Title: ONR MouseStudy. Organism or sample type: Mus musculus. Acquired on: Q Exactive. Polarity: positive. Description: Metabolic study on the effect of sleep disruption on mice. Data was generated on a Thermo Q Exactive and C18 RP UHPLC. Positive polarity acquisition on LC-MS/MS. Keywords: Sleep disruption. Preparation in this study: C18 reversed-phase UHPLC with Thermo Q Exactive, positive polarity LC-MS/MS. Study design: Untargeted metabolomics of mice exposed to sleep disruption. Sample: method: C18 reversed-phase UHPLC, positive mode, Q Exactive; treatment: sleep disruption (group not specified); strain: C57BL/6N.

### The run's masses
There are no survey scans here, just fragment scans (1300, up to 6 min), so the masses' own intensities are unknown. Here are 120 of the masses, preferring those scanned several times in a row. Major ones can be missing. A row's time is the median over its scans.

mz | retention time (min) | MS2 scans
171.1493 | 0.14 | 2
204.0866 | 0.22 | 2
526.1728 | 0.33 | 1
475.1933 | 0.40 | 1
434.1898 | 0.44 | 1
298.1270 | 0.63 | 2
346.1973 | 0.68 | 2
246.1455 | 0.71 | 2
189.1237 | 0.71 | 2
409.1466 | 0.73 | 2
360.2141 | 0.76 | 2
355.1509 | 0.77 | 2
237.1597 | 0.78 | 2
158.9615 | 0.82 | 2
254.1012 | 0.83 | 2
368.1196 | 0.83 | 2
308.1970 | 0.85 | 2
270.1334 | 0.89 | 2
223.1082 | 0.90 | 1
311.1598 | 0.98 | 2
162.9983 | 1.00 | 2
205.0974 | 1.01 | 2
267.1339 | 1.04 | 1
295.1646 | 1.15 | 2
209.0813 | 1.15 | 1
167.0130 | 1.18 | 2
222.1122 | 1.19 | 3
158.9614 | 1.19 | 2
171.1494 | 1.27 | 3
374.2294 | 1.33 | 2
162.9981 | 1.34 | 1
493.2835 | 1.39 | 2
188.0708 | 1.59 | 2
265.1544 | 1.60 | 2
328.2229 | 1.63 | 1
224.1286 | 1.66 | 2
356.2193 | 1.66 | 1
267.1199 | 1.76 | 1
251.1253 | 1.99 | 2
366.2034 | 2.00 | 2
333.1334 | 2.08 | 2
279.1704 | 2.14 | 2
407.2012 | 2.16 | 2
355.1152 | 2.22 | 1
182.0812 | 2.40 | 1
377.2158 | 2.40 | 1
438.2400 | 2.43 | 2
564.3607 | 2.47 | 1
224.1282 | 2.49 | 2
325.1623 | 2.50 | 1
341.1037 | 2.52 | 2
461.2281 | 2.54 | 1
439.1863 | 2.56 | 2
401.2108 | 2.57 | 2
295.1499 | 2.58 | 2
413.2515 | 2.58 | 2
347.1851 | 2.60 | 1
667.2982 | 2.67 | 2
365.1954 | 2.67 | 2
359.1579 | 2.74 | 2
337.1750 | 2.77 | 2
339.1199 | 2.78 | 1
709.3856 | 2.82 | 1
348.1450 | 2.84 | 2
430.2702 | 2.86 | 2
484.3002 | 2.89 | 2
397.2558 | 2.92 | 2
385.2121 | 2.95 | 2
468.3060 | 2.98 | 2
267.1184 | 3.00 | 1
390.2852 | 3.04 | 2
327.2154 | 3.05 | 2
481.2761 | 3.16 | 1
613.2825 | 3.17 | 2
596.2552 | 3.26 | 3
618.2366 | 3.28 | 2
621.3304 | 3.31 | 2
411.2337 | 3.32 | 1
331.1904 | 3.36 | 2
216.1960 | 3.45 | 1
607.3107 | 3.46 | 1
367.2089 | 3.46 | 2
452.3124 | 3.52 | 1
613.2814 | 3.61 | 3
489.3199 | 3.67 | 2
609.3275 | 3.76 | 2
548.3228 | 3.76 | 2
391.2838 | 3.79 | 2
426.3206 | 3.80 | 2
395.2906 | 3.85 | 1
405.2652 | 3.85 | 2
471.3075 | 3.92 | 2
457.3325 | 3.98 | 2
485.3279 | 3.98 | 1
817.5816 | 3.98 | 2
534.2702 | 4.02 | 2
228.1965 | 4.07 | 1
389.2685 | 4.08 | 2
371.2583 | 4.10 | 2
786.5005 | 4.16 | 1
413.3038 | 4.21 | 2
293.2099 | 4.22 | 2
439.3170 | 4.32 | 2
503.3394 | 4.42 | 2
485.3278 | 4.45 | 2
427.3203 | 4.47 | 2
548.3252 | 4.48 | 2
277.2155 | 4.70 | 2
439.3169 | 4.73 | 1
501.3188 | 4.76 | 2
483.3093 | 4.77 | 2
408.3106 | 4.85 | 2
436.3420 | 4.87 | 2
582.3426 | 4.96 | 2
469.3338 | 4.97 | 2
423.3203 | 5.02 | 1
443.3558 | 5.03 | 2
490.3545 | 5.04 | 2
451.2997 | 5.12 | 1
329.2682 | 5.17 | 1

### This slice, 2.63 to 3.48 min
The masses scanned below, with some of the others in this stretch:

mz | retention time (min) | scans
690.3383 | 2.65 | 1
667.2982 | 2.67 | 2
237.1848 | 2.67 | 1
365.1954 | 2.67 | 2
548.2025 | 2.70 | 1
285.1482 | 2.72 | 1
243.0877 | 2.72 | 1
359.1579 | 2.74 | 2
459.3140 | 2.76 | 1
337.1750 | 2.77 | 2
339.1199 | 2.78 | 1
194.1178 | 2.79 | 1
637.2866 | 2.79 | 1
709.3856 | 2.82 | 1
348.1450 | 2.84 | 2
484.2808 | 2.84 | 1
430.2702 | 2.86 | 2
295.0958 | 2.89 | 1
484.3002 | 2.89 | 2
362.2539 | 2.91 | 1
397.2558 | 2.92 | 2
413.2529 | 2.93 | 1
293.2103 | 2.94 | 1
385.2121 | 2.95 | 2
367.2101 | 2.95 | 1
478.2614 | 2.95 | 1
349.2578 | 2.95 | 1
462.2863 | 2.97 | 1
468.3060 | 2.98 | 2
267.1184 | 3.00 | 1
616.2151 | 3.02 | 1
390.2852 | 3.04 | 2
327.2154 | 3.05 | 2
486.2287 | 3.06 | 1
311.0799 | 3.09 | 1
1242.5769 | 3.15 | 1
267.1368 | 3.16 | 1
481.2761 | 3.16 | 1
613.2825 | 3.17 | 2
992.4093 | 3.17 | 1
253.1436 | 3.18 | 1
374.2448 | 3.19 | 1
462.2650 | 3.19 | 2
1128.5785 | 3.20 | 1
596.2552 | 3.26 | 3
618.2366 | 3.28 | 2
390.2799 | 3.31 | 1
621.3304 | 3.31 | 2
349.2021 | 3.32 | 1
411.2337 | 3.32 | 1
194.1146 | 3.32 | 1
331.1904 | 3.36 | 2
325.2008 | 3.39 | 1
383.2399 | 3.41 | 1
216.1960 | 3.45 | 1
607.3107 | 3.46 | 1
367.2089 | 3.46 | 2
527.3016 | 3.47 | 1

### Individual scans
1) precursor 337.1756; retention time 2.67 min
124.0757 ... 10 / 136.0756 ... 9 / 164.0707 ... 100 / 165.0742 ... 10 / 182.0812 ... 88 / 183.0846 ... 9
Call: Likely formula C17H24N2O5 ([M+H]+, ion C17H25N2O5+). This scan alone may not settle the call.
Annotated peaks:
- 182.0812: C9H12NO3+
- 164.0707: C9H10NO2+
- 136.0756: C8H10NO+
- 124.0757: C7H10NO+

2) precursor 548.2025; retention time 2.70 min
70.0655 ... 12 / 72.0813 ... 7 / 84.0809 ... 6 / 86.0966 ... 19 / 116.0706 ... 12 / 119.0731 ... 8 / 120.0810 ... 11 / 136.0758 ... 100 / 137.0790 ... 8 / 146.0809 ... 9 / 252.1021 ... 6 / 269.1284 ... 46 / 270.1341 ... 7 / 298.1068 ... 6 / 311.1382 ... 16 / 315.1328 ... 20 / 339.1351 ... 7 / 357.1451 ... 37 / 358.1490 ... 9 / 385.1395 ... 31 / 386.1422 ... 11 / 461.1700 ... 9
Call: Likely formula C29H29N3O8 ([M+H]+, ion C29H30N3O8+). Class: Carboxylic acids and derivatives.
Annotated peaks:
- 461.1700: C26H25N2O6+ loss of C3H5NO2
- 385.1395: C20H21N2O6+
- 357.1451: C19H21N2O5+
- 339.1351: C19H19N2O4+
- 315.1328: C17H19N2O4+
- 311.1382: C18H19N2O3+
- 298.1068: C17H16NO4+
- 269.1284: C16H17N2O2+
- 252.1021: C16H14NO2+
- 146.0809: C6H12NO3+
- 136.0758: C8H10NO+
- 120.0810: C8H10N+
- 116.0706: C5H10NO2+
- 86.0966: C5H12N+
- 84.0809: C5H10N+
- 72.0813: C4H10N+
- 70.0655: C4H8N+
Candidates for C29H29N3O8 [M+H]+, with the chance of each:
- CC(=O)NC1Cc2cccc(c2)Oc2cc(ccc2O)CC(C(=O)O)NC(=O)C(Cc2ccc(O)cc2)NC1=O (0.36)
- CC(=O)NC1Cc2ccc(cc2)Oc2cc(ccc2O)CC(C(=O)O)N=C(O)C(Cc2ccc(O)cc2)N=C1O (0.20)
- other (0.44)

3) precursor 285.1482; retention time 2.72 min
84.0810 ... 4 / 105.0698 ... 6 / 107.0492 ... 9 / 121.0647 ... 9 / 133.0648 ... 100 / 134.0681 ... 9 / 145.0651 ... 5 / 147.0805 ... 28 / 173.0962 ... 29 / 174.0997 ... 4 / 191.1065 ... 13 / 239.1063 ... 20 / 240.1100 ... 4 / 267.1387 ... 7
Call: Composition C18H21O3+; not identified further.
Annotated peaks:
- 267.1387: C18H19O2+ loss of H2O
- 239.1063: C16H15O2+ loss of C2H6O
- 191.1065: C12H15O2+ loss of C6H6O
- 173.0962: C12H13O+
- 147.0805: C10H11O+
- 145.0651: C10H9O+
- 133.0648: C9H9O+
- 121.0647: C8H9O+
- 107.0492: C7H7O+
- 105.0698: C8H9+

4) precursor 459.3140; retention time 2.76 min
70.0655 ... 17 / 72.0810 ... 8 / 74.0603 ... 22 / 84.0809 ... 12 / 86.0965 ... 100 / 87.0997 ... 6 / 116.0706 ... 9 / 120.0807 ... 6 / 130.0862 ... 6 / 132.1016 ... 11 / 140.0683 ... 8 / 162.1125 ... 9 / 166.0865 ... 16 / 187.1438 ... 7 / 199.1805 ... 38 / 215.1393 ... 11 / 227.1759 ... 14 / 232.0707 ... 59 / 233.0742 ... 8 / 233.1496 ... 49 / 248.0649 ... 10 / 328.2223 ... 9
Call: Likely formula C22H42N4O6 ([M+H]+, ion C22H43N4O6+). Class: Polypeptides.
Annotated peaks:
- 328.2223: C16H30N3O4+
- 233.1496: C10H21N2O4+
- 232.0707: C11H10N3O3+
- 227.1759: C12H23N2O2+
- 215.1393: C10H19N2O3+
- 199.1805: C11H23N2O+
- 187.1438: C9H19N2O2+
- 166.0865: C9H12NO2+
- 162.1125: C7H16NO3+
- 132.1016: C6H14NO2+
- 130.0862: C6H12NO2+
- 120.0807: C8H10N+
- 116.0706: C5H10NO2+
- 86.0965: C5H12N+
- 84.0809: C5H10N+
- 74.0603: C3H8NO+
- 72.0810: C4H10N+
- 70.0655: C4H8N+

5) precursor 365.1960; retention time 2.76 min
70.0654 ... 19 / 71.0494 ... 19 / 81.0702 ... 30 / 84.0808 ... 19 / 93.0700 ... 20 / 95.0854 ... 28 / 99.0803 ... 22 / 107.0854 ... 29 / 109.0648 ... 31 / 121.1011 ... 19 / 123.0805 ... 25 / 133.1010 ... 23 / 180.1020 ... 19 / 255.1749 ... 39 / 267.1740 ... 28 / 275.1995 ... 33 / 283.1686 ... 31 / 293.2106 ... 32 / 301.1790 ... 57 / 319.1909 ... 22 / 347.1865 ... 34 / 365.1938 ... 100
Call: Neutral losses: H2O to 347.1865, CH2O2 to 319.1909, CH2O2 + H2O to 301.1790. Low-mass fragments fit 107.0854 C8H11+, 95.0854 C7H11+, 93.0700 C7H9+, 84.0808 C5H10N+, 81.0702 C6H9+, 71.0494 C4H7O+, 70.0654 C4H8N+. Commonly read as 84.0808 (lysine or pipecolate immonium), 70.0654 (proline immonium), though other structures fit. Formula candidates: C21H25N4O2+, score 0.08. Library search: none.

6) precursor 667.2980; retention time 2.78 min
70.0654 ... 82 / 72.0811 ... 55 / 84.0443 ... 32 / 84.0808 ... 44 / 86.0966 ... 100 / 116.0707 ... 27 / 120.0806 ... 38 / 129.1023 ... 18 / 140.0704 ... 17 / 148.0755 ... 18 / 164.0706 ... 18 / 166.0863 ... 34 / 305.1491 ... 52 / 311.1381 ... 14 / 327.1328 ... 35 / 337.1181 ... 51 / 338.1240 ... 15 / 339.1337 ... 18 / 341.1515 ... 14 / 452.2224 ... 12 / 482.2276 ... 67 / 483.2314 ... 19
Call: Tentative composition C34H43N4O10+. This scan alone may not settle the call.
Annotated peaks:
- 482.2276: C26H32N3O6+
- 341.1515: C19H21N2O4+
- 339.1337: C19H19N2O4+
- 337.1181: C19H17N2O4+
- 327.1328: C18H19N2O4+
- 311.1381: C18H19N2O3+
- 305.1491: C16H21N2O4+
- 166.0863: C9H12NO2+
- 164.0706: C9H10NO2+
- 148.0755: C9H10NO+
- 140.0704: C7H10NO2+
- 129.1023: C6H13N2O+
- 120.0806: C8H10N+
- 116.0707: C5H10NO2+
- 86.0966: C5H12N+
- 84.0808: C5H10N+
- 84.0443: C4H6NO+
- 72.0811: C4H10N+
- 70.0654: C4H8N+
Candidates for C34H42N4O10 [M+H]+, with the chance of each:
- Cc1c(C=O)[nH]c(Cc2[nH]c3c(c2C)C(=O)C(C(=O)O)C3c2[nH]c(CC3NC(=O)C(C(O)CO)C3C)c(C)c2CCC(=O)O)c1CCO (in silico) (0.07)
- COC(=O)C1C(=O)C2=C(C)C(CC3NC(=O)C(C)=C3CCO)=NC2C1c1[nH]c(CC2NC(=O)C(C(O)CO)=C2C)c(C)c1CCC(=O)O (0.03)
- other (0.90)

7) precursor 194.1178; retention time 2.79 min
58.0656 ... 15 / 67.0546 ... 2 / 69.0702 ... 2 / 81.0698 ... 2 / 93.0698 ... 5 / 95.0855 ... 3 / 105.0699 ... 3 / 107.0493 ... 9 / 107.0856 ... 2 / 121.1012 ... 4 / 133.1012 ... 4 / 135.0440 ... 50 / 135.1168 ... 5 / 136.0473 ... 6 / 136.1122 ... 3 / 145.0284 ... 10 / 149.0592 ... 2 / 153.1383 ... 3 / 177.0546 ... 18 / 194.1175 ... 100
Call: Tentative composition C11H16NO2+.
Annotated peaks:
- 194.1175: C11H16NO2+ (precursor)
- 136.1122: C9H14N+ loss of C2H2O2
- 135.1168: C10H15+ loss of CHNO2
- 135.0440: C8H7O2+ loss of C3H9N
- 107.0856: C8H11+ loss of C3H5NO2
- 107.0493: C7H7O+ loss of C4H9NO
- 105.0699: C8H9+ loss of C3H7NO2
- 95.0855: C7H11+ loss of C4H5NO2
- 93.0698: C7H9+
- 81.0698: C6H9+
- 69.0702: C5H9+
- 67.0546: C5H7+
- 58.0656: C3H8N+
Candidates for C11H16NO2 [M]+, with the chance of each:
- (4-carboxyphenyl)methyl-trimethylazanium, C[N+](C)(C)Cc1ccc(C(=O)O)cc1 (0.16)
- other (0.84)

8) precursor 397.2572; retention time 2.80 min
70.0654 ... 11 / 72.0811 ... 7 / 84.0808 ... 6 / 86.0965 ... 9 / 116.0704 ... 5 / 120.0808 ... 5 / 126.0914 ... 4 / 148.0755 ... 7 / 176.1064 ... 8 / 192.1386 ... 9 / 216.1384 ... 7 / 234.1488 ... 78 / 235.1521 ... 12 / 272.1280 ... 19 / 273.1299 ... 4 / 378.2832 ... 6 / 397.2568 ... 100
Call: Low-mass fragments fit 120.0808 C8H10N+, 116.0704 C5H10NO2+, 86.0965 C5H12N+, 84.0808 C5H10N+, 72.0811 C4H10N+, 70.0654 C4H8N+. No formula scored well. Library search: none.

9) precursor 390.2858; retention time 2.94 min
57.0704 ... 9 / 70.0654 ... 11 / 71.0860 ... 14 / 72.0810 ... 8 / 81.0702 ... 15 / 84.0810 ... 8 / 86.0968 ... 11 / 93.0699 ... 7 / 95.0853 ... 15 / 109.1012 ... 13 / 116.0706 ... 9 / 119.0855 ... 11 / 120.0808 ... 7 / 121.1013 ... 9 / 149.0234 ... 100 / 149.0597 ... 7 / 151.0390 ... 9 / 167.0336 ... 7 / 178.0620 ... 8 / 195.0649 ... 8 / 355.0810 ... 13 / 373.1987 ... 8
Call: Likely formula C20H36O6 ([M+NH4]+, ion C20H40NO6+).
Annotated peaks:
- 195.0649: C10H11O4+
- 167.0336: C8H7O4+
- 151.0390: C8H7O3+
- 149.0597: C9H9O2+
- 149.0234: C8H5O3+
- 119.0855: C9H11+
- 109.1012: C8H13+
- 95.0853: C7H11+
- 93.0699: C7H9+
- 81.0702: C6H9+
- 71.0860: C5H11+
- 57.0704: C4H9+

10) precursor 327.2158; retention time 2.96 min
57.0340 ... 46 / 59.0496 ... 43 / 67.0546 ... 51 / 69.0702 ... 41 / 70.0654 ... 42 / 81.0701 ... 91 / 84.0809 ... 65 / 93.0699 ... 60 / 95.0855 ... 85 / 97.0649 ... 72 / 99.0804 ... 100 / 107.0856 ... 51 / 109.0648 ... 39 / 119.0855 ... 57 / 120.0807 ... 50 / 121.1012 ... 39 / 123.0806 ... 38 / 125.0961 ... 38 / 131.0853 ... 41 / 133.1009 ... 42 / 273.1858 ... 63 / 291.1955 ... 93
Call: Neutral losses: 2 H2O to 291.1955. Low-mass fragments fit 131.0853 C10H11+, 123.0806 C8H11O+, 120.0807 C8H10N+, 119.0855 C9H11+, 107.0856 C8H11+, 97.0649 C6H9O+, 95.0855 C7H11+, 93.0699 C7H9+, 84.0809 C5H10N+, 81.0701 C6H9+, 70.0654 C4H8N+, 69.0702 C5H9+, 67.0546 C5H7+, 59.0496 C3H7O+, 57.0340 C3H5O+. Commonly read as 120.0807 (phenylalanine immonium), 84.0809 (lysine or pipecolate immonium), 70.0654 (proline immonium), though other structures fit. No formula scored well. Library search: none.

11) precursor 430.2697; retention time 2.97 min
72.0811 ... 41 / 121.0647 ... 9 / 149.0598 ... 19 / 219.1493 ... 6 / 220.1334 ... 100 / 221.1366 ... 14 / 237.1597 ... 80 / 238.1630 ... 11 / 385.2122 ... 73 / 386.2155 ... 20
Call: Neutral losses: C2H7N to 385.2122. Formula candidates: C24H36N3O4+, score 0.51. Top candidate: [M+H]+ of C24H35N3O4. Assuming C24H36N3O4+: assigned product ions: 385.2122 C22H29N2O4+, 237.1597 C13H21N2O2+, 220.1334 C13H18NO2+, 219.1493 C13H19N2O+, 149.0598 C9H9O2+, 121.0647 C8H9O+, 72.0811 C4H10N+. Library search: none.

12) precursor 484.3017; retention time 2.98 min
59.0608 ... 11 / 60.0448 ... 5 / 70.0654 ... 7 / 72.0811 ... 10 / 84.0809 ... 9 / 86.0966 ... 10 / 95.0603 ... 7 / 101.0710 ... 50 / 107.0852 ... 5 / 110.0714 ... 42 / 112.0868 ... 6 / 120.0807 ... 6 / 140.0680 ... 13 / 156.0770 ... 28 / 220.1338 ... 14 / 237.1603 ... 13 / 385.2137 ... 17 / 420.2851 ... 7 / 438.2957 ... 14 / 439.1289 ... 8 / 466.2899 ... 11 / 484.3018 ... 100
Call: Tentative composition C24H42N3O7+.
Annotated peaks:
- 484.3018: C24H42N3O7+ (precursor)
- 466.2899: C24H40N3O6+ loss of H2O
- 438.2957: C23H40N3O5+ loss of CH2O2
- 420.2851: C23H38N3O4+ loss of CH2O2 + H2O
- 385.2137: C22H29N2O4+
- 237.1603: C13H21N2O2+
- 220.1338: C13H18NO2+
- 156.0770: C6H10N3O2+
- 120.0807: C8H10N+
- 112.0868: C5H10N3+
- 110.0714: C5H8N3+
- 107.0852: C8H11+
- 101.0710: C4H9N2O+
- 95.0603: C5H7N2+
- 86.0966: C5H12N+
- 84.0809: C5H10N+
- 72.0811: C4H10N+
- 70.0654: C4H8N+
- 60.0448: C2H6NO+
- 59.0608: C2H7N2+

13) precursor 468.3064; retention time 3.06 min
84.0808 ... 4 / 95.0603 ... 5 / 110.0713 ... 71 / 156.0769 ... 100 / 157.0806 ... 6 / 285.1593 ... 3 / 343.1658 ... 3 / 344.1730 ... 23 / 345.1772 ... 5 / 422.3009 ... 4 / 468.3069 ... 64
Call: Likely formula C24H41N3O6 ([M+H]+, ion C24H42N3O6+). This scan alone may not settle the call.
Annotated peaks:
- 468.3069: C24H42N3O6+ (precursor)
- 156.0769: C6H10N3O2+
- 110.0713: C5H8N3+
- 95.0603: C5H7N2+
Candidates for C24H41N3O6 [M+H]+, with the chance of each:
- CCCCCCCCC1OOC(CCCCCCCC(=O)NC(Cc2cnc[nH]2)C(=O)O)O1 (in silico) (0.10)
- other (0.90)

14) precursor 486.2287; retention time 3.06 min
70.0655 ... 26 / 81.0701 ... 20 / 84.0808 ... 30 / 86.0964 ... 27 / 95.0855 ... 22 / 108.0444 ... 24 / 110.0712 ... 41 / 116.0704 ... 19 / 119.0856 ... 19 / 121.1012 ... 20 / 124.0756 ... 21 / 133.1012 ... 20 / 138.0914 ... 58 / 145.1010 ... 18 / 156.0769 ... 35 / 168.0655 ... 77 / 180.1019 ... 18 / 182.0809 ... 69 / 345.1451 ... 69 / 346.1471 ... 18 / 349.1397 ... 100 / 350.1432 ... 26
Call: Low-mass fragments fit 145.1010 C11H13+, 119.0856 C9H11+, 116.0704 C5H10NO2+, 110.0712 C5H8N3+, 95.0855 C7H11+, 86.0964 C5H12N+, 84.0808 C5H10N+, 81.0701 C6H9+, 70.0655 C4H8N+. Commonly read as 110.0712 (histidine immonium), 86.0964 (leucine or isoleucine immonium), 84.0808 (lysine or pipecolate immonium), though other structures fit. No formula scored well. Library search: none.

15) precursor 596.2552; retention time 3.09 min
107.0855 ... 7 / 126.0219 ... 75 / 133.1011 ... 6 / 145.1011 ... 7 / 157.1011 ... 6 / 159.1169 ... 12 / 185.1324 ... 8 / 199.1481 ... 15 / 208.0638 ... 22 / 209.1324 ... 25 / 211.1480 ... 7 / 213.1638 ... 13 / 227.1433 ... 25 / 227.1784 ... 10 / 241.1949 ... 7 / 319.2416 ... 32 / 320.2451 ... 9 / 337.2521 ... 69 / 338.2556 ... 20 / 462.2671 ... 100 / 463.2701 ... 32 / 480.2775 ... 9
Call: [M+H]+ of C26H45NO10S2; a weak lead is 3-Sulfocholyltaurine, CC(CCC(=O)NCCS(=O)(=O)O)C1CCC2C3C(O)CC4CC(OS(=O)(=O)O)CCC4(C)C3CC(O)C12C or something close to it. Class: Steroids and steroid derivatives.
Annotated peaks:
- 337.2521: C24H33O+
- 319.2416: C24H31+
- 241.1949: C18H25+
- 227.1784: C17H23+
- 227.1433: C16H19O+
- 213.1638: C16H21+
- 211.1480: C16H19+
- 209.1324: C16H17+
- 208.0638: C7H14NO4S+
- 199.1481: C15H19+
- 185.1324: C14H17+
- 159.1169: C12H15+
- 157.1011: C12H13+
- 145.1011: C11H13+
- 126.0219: C2H8NO3S+
- 107.0855: C8H11+
Candidates for C26H45NO10S2 [M+H]+, with the chance of each:
- 3-Sulfocholyltaurine, CC(CCC(=O)NCCS(=O)(=O)O)C1CCC2C3C(O)CC4CC(OS(=O)(=O)O)CCC4(C)C3CC(O)C12C (0.40)
- CC(CCC(=O)NCCS(=O)(=O)O)C1CCC2C3C(OS(=O)(=O)O)CC4CC(O)CCC4(C)C3CC(O)C12C (0.13)
- CC(CCC(=O)NCCS(=O)(=O)O)C1CCC2C3C(OS(=O)(=O)O)C(O)C4CC(O)CCC4(C)C3CCC12C (0.06)
- other (0.41)

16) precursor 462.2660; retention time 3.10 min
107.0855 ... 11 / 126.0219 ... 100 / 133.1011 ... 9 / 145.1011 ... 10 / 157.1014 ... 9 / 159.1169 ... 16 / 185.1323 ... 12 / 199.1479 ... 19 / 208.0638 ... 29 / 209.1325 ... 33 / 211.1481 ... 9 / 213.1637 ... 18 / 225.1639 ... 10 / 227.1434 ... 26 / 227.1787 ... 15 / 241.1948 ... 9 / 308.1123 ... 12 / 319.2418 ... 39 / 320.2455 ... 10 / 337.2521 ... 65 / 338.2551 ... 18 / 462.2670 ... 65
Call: Tentative composition C26H40NO4S+. Possibly formed in the source.
Annotated peaks:
- 462.2670: C26H40NO4S+ (precursor)
- 337.2521: C24H33O+
- 319.2418: C24H31+
- 241.1948: C18H25+
- 227.1787: C17H23+
- 227.1434: C16H19O+
- 225.1639: C17H21+
- 213.1637: C16H21+
- 211.1481: C16H19+
- 209.1325: C16H17+
- 208.0638: C7H14NO4S+
- 199.1479: C15H19+
- 185.1323: C14H17+
- 159.1169: C12H15+
- 157.1014: C12H13+
- 145.1011: C11H13+
- 126.0219: C2H8NO3S+
- 107.0855: C8H11+

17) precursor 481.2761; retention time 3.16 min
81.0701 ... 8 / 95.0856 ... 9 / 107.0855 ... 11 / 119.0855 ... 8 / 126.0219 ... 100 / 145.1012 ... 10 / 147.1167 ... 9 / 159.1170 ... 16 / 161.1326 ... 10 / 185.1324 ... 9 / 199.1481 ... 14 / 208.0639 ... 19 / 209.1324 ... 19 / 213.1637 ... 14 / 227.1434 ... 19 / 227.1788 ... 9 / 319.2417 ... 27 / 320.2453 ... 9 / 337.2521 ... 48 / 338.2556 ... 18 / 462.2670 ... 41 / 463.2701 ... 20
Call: Low-mass fragments fit 161.1326 C12H17+, 159.1170 C12H15+, 147.1167 C11H15+, 145.1012 C11H13+, 119.0855 C9H11+, 107.0855 C8H11+, 95.0856 C7H11+, 81.0701 C6H9+. No formula scored well. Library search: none.

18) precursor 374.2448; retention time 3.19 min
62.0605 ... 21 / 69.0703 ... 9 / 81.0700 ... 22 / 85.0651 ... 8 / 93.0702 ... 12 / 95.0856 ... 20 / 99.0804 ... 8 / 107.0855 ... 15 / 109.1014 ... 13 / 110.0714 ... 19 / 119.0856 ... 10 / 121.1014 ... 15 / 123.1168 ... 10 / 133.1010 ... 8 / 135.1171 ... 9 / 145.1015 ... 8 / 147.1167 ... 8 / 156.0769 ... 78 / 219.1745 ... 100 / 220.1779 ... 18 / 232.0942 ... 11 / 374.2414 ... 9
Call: Tentative composition C21H32N3O3+. This scan alone may not settle the call.
Annotated peaks:
- 374.2414: C21H32N3O3+ (precursor)
- 219.1745: C15H23O+
- 156.0769: C6H10N3O2+
- 147.1167: C11H15+
- 145.1015: C11H13+
- 135.1171: C10H15+
- 123.1168: C9H15+
- 119.0856: C9H11+
- 110.0714: C5H8N3+
- 109.1014: C8H13+
- 107.0855: C8H11+
- 99.0804: C6H11O+
- 95.0856: C7H11+
- 93.0702: C7H9+
- 85.0651: C5H9O+
- 81.0700: C6H9+
- 69.0703: C5H9+
- 62.0605: C2H8NO+

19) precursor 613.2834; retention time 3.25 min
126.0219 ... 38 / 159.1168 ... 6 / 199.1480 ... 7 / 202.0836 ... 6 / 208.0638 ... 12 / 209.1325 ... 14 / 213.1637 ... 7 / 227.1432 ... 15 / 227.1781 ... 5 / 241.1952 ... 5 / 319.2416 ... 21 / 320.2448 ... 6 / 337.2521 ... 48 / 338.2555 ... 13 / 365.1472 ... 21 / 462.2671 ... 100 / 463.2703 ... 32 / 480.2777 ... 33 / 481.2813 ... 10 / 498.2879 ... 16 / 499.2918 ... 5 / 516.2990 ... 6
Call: [M+NH4]+ of C26H45NO10S2; a weak lead is 3-Sulfocholyltaurine, CC(CCC(=O)NCCS(=O)(=O)O)C1CCC2C3C(O)CC4CC(OS(=O)(=O)O)CCC4(C)C3CC(O)C12C or something close to it. Class: Steroids and steroid derivatives.
Annotated peaks:
- 516.2990: C26H46NO7S+ loss of H3NO3S
- 480.2777: C22H42NO10+
- 365.1472: C16H29O5S2+
- 241.1952: C18H25+
- 227.1432: C16H19O+
- 213.1637: C16H21+
- 208.0638: C7H14NO4S+
- 199.1480: C15H19+
- 159.1168: C12H15+
- 126.0219: C2H8NO3S+
Candidates for C26H45NO10S2 [M+NH4]+, with the chance of each:
- 3-Sulfocholyltaurine, CC(CCC(=O)NCCS(=O)(=O)O)C1CCC2C3C(O)CC4CC(OS(=O)(=O)O)CCC4(C)C3CC(O)C12C (0.28)
- CC(CCC(=O)NCCS(=O)(=O)O)C1CCC2C3C(OS(=O)(=O)O)CC4CC(O)CCC4(C)C3CC(O)C12C (0.14)
- CC(CCC(=O)NCCS(=O)(=O)O)C1CCC2C3C(O)CC4CC(O)CCC4(C)C3CC(OS(=O)(=O)O)C12C (in silico) (0.03)
- other (0.55)

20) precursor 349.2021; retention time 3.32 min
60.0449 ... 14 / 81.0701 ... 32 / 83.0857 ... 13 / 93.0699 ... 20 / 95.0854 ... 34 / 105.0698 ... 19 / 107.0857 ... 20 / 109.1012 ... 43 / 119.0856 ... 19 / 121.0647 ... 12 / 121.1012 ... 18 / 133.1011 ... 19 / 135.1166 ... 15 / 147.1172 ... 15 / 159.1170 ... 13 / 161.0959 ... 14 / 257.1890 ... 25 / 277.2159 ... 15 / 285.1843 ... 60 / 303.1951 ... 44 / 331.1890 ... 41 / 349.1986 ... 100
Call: Low-mass fragments fit 159.1170 C12H15+, 147.1172 C11H15+, 135.1166 C10H15+, 119.0856 C9H11+, 109.1012 C8H13+, 107.0857 C8H11+, 105.0698 C8H9+, 95.0854 C7H11+, 93.0699 C7H9+, 83.0857 C6H11+, 81.0701 C6H9+, 60.0449 C2H6NO+. No formula scored well. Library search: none.

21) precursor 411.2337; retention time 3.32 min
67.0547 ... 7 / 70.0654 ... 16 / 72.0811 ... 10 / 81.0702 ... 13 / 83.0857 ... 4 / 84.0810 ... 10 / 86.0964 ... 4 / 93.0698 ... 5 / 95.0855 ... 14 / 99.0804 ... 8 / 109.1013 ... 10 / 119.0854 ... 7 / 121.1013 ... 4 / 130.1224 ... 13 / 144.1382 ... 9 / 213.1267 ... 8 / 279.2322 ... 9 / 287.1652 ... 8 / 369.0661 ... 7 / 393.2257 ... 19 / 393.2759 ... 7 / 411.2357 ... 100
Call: Low-mass fragments fit 119.0854 C9H11+, 109.1013 C8H13+, 95.0855 C7H11+, 93.0698 C7H9+, 86.0964 C5H12N+, 84.0810 C5H10N+, 83.0857 C6H11+, 81.0702 C6H9+, 72.0811 C4H10N+, 70.0654 C4H8N+, 67.0547 C5H7+. Commonly read as 86.0964 (leucine or isoleucine immonium), 84.0810 (lysine or pipecolate immonium), 70.0654 (proline immonium), though other structures fit. No formula scored well. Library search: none.

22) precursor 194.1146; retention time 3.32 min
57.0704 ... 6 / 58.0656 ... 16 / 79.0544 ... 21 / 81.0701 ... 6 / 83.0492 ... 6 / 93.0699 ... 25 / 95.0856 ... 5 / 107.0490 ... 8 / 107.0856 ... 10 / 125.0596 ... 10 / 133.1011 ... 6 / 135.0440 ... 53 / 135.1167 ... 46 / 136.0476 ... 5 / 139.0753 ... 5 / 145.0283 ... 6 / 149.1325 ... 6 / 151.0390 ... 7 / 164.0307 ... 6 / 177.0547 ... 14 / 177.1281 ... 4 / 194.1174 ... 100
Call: Low-mass fragments fit 95.0856 C7H11+, 81.0701 C6H9+, 58.0656 C3H8N+, 57.0704 C4H9+. No formula scored well. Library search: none.

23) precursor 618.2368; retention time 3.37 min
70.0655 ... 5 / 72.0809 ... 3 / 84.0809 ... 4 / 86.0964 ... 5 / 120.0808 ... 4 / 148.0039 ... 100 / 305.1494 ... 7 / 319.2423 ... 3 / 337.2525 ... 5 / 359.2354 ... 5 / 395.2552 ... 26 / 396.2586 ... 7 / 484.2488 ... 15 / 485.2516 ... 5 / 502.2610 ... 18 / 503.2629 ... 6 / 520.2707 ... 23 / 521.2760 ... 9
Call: This mass peaks at the same time as that of scan 15, and the two masses fit one molecule, C26H45NO10S2, as [M+H]+ there and [M+Na]+ here. [M+Na]+ of C26H45NO10S2; a weak lead is 3-Sulfocholyltaurine, CC(CCC(=O)NCCS(=O)(=O)O)C1CCC2C3C(O)CC4CC(OS(=O)(=O)O)CCC4(C)C3CC(O)C12C or something close to it. Class: Steroids and steroid derivatives.
Annotated peaks:
- 520.2707: C26H43NNaO6S+ loss of H2O4S
- 86.0964: C5H12N+
- 84.0809: C5H10N+
- 70.0655: C4H8N+
Candidates for C26H45NO10S2 [M+Na]+, with the chance of each:
- 3-Sulfocholyltaurine, CC(CCC(=O)NCCS(=O)(=O)O)C1CCC2C3C(O)CC4CC(OS(=O)(=O)O)CCC4(C)C3CC(O)C12C (0.14)
- CC(CCC(=O)NCCS(=O)(=O)O)C1CCC2C3C(OS(=O)(=O)O)CC4CC(O)CCC4(C)C3CC(O)C12C (0.09)
- CC(CCC(=O)NCCS(=O)(=O)O)C1CCC2C3C(OS(=O)(=O)O)C(O)C4CC(O)CCC4(C)C3CCC12C (0.07)
- other (0.70)

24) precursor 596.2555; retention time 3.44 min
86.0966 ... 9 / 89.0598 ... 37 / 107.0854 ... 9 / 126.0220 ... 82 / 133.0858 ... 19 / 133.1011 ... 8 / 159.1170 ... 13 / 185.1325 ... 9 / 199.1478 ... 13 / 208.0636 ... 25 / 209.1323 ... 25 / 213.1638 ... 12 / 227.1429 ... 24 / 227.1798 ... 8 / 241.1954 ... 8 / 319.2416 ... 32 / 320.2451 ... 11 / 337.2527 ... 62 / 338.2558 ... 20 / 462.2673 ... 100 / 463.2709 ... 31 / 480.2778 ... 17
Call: [M+H]+ of C26H45NO10S2; a weak lead is 3-Sulfocholyltaurine, CC(CCC(=O)NCCS(=O)(=O)O)C1CCC2C3C(O)CC4CC(OS(=O)(=O)O)CCC4(C)C3CC(O)C12C or something close to it. Class: Steroids and steroid derivatives.
Annotated peaks:
- 480.2778: C22H42NO10+
- 462.2673: C22H40NO9+
- 337.2527: C24H33O+
- 319.2416: C24H31+
- 241.1954: C18H25+
- 227.1798: C17H23+
- 227.1429: C16H19O+
- 213.1638: C16H21+
- 209.1323: C16H17+
- 208.0636: C7H14NO4S+
- 199.1478: C15H19+
- 185.1325: C14H17+
- 159.1170: C12H15+
- 126.0220: C2H8NO3S+
- 107.0854: C8H11+
- 89.0598: C4H9O2+
- 86.0966: C5H12N+
Candidates for C26H45NO10S2 [M+H]+, with the chance of each:
- 3-Sulfocholyltaurine, CC(CCC(=O)NCCS(=O)(=O)O)C1CCC2C3C(O)CC4CC(OS(=O)(=O)O)CCC4(C)C3CC(O)C12C (0.16)
- other (0.84)

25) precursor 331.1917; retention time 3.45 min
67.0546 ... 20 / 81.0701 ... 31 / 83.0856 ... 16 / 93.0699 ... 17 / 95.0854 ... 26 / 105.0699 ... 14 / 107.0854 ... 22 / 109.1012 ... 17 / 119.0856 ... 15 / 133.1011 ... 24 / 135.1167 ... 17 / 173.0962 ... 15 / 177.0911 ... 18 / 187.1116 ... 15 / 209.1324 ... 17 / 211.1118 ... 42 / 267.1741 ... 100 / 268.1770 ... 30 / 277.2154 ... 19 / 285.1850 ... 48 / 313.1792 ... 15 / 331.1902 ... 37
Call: Likely formula C20H26O4 ([M+H]+, ion C20H27O4+).
Annotated peaks:
- 331.1902: C20H27O4+ (precursor)
- 313.1792: C20H25O3+ loss of H2O
- 285.1850: C19H25O2+ loss of CH2O2
- 267.1741: C19H23O+ loss of CH2O2 + H2O
- 211.1118: C15H15O+
- 209.1324: C16H17+
- 187.1116: C13H15O+
- 177.0911: C11H13O2+
- 173.0962: C12H13O+
- 135.1167: C10H15+
- 119.0856: C9H11+
- 109.1012: C8H13+
- 107.0854: C8H11+
- 105.0699: C8H9+
- 95.0854: C7H11+
- 93.0699: C7H9+
- 83.0856: C6H11+
- 81.0701: C6H9+
- 67.0546: C5H7+
Candidates for C20H26O4 [M+H]+, with the chance of each:
- 15-Hydroxy-7-oxodehydroabietic acid, CC(C)(O)c1ccc2c(c1)C(=O)CC1C(C)(C(=O)O)CCCC21C (0.17)
- C=C1C(=O)C23CCC4C(C)(C(=O)O)CCCC4(C)C2=CCC1(O)C3 (0.09)
- C=C(CO)c1ccc2c(c1)C(O)CC1C(C)(C(=O)O)CCCC21C (0.07)
- C=C1C(=O)C23CC1CC=C2C1(C)CCCC(C)(C(=O)O)C1C(O)C3 (0.04)
- other (0.63)

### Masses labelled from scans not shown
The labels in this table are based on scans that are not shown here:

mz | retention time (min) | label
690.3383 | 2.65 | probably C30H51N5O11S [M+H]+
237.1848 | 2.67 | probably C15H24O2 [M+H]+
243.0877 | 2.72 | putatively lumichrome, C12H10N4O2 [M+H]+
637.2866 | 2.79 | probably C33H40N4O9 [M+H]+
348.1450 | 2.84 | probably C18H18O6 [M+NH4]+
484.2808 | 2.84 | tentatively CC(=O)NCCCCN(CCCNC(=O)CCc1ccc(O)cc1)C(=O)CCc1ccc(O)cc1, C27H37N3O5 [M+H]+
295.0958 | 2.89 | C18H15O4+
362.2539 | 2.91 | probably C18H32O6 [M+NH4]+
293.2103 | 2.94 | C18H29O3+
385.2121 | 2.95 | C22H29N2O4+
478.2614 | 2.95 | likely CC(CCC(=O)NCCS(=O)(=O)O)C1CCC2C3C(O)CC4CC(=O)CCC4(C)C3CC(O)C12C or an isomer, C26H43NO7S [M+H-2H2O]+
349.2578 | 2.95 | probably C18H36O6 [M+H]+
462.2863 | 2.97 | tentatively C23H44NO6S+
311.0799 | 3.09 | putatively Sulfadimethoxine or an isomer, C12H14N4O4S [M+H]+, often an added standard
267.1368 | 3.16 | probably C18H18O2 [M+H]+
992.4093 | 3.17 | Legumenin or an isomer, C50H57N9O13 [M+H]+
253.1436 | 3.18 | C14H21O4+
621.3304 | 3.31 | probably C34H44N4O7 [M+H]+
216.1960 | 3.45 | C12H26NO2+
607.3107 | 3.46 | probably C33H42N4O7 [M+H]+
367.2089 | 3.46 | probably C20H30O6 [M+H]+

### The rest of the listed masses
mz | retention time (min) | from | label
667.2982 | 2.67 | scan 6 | tentatively C34H43N4O10+
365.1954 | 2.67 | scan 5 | unknown
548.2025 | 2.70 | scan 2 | probably C29H29N3O8 [M+H]+
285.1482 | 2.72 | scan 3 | C18H21O3+
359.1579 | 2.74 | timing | probably [M+Na]+ of the molecule that gives 337.1750 (C17H24N2O5)
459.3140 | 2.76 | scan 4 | probably C22H42N4O6 [M+H]+
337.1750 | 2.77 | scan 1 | probably C17H24N2O5 [M+H]+
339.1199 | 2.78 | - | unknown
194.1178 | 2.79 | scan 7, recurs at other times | tentatively C11H16NO2+ (perhaps background, or a peak's tail)
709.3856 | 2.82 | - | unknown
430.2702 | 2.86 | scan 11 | unknown
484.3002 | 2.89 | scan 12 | tentatively C24H42N3O7+
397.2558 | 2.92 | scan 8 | unknown
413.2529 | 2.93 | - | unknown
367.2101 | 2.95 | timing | probably [M+Na]+ of the molecule that gives 362.2539 (C18H32O6)
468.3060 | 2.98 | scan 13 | probably C24H41N3O6 [M+H]+
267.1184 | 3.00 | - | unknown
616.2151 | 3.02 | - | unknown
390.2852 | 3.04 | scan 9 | probably C20H36O6 [M+NH4]+
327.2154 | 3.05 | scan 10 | unknown
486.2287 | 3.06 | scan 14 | unknown
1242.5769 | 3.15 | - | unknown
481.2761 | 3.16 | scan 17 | unknown
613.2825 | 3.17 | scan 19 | tentatively 3-Sulfocholyltaurine or an isomer, C26H45NO10S2 [M+NH4]+
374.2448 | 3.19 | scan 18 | tentatively C21H32N3O3+
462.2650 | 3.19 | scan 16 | tentatively C26H40NO4S+
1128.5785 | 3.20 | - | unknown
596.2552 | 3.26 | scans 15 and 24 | tentatively 3-Sulfocholyltaurine or an isomer, C26H45NO10S2 [M+H]+
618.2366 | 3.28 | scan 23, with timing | probably [M+Na]+ of the molecule that gives 596.2552 (tentatively 3-Sulfocholyltaurine or an isomer)
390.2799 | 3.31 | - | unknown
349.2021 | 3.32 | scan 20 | unknown
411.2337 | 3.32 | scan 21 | unknown
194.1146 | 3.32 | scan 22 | unknown
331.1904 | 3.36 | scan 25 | probably C20H26O4 [M+H]+
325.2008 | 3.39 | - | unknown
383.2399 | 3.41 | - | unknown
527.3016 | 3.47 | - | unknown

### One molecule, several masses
- At 2.77 min, 2 masses probably come from one molecule, C17H24N2O5: 337.1750 [M+H]+ and 359.1579 [M+Na]+.
- At 2.91 min, 2 masses probably come from one molecule, C18H32O6: 362.2539 [M+NH4]+ and 367.2101 [M+Na]+.
- At 3.26 min, 2 masses probably come from one molecule, tentatively 3-Sulfocholyltaurine or an isomer (C26H45NO10S2): 596.2552 [M+H]+ and 618.2366 [M+Na]+.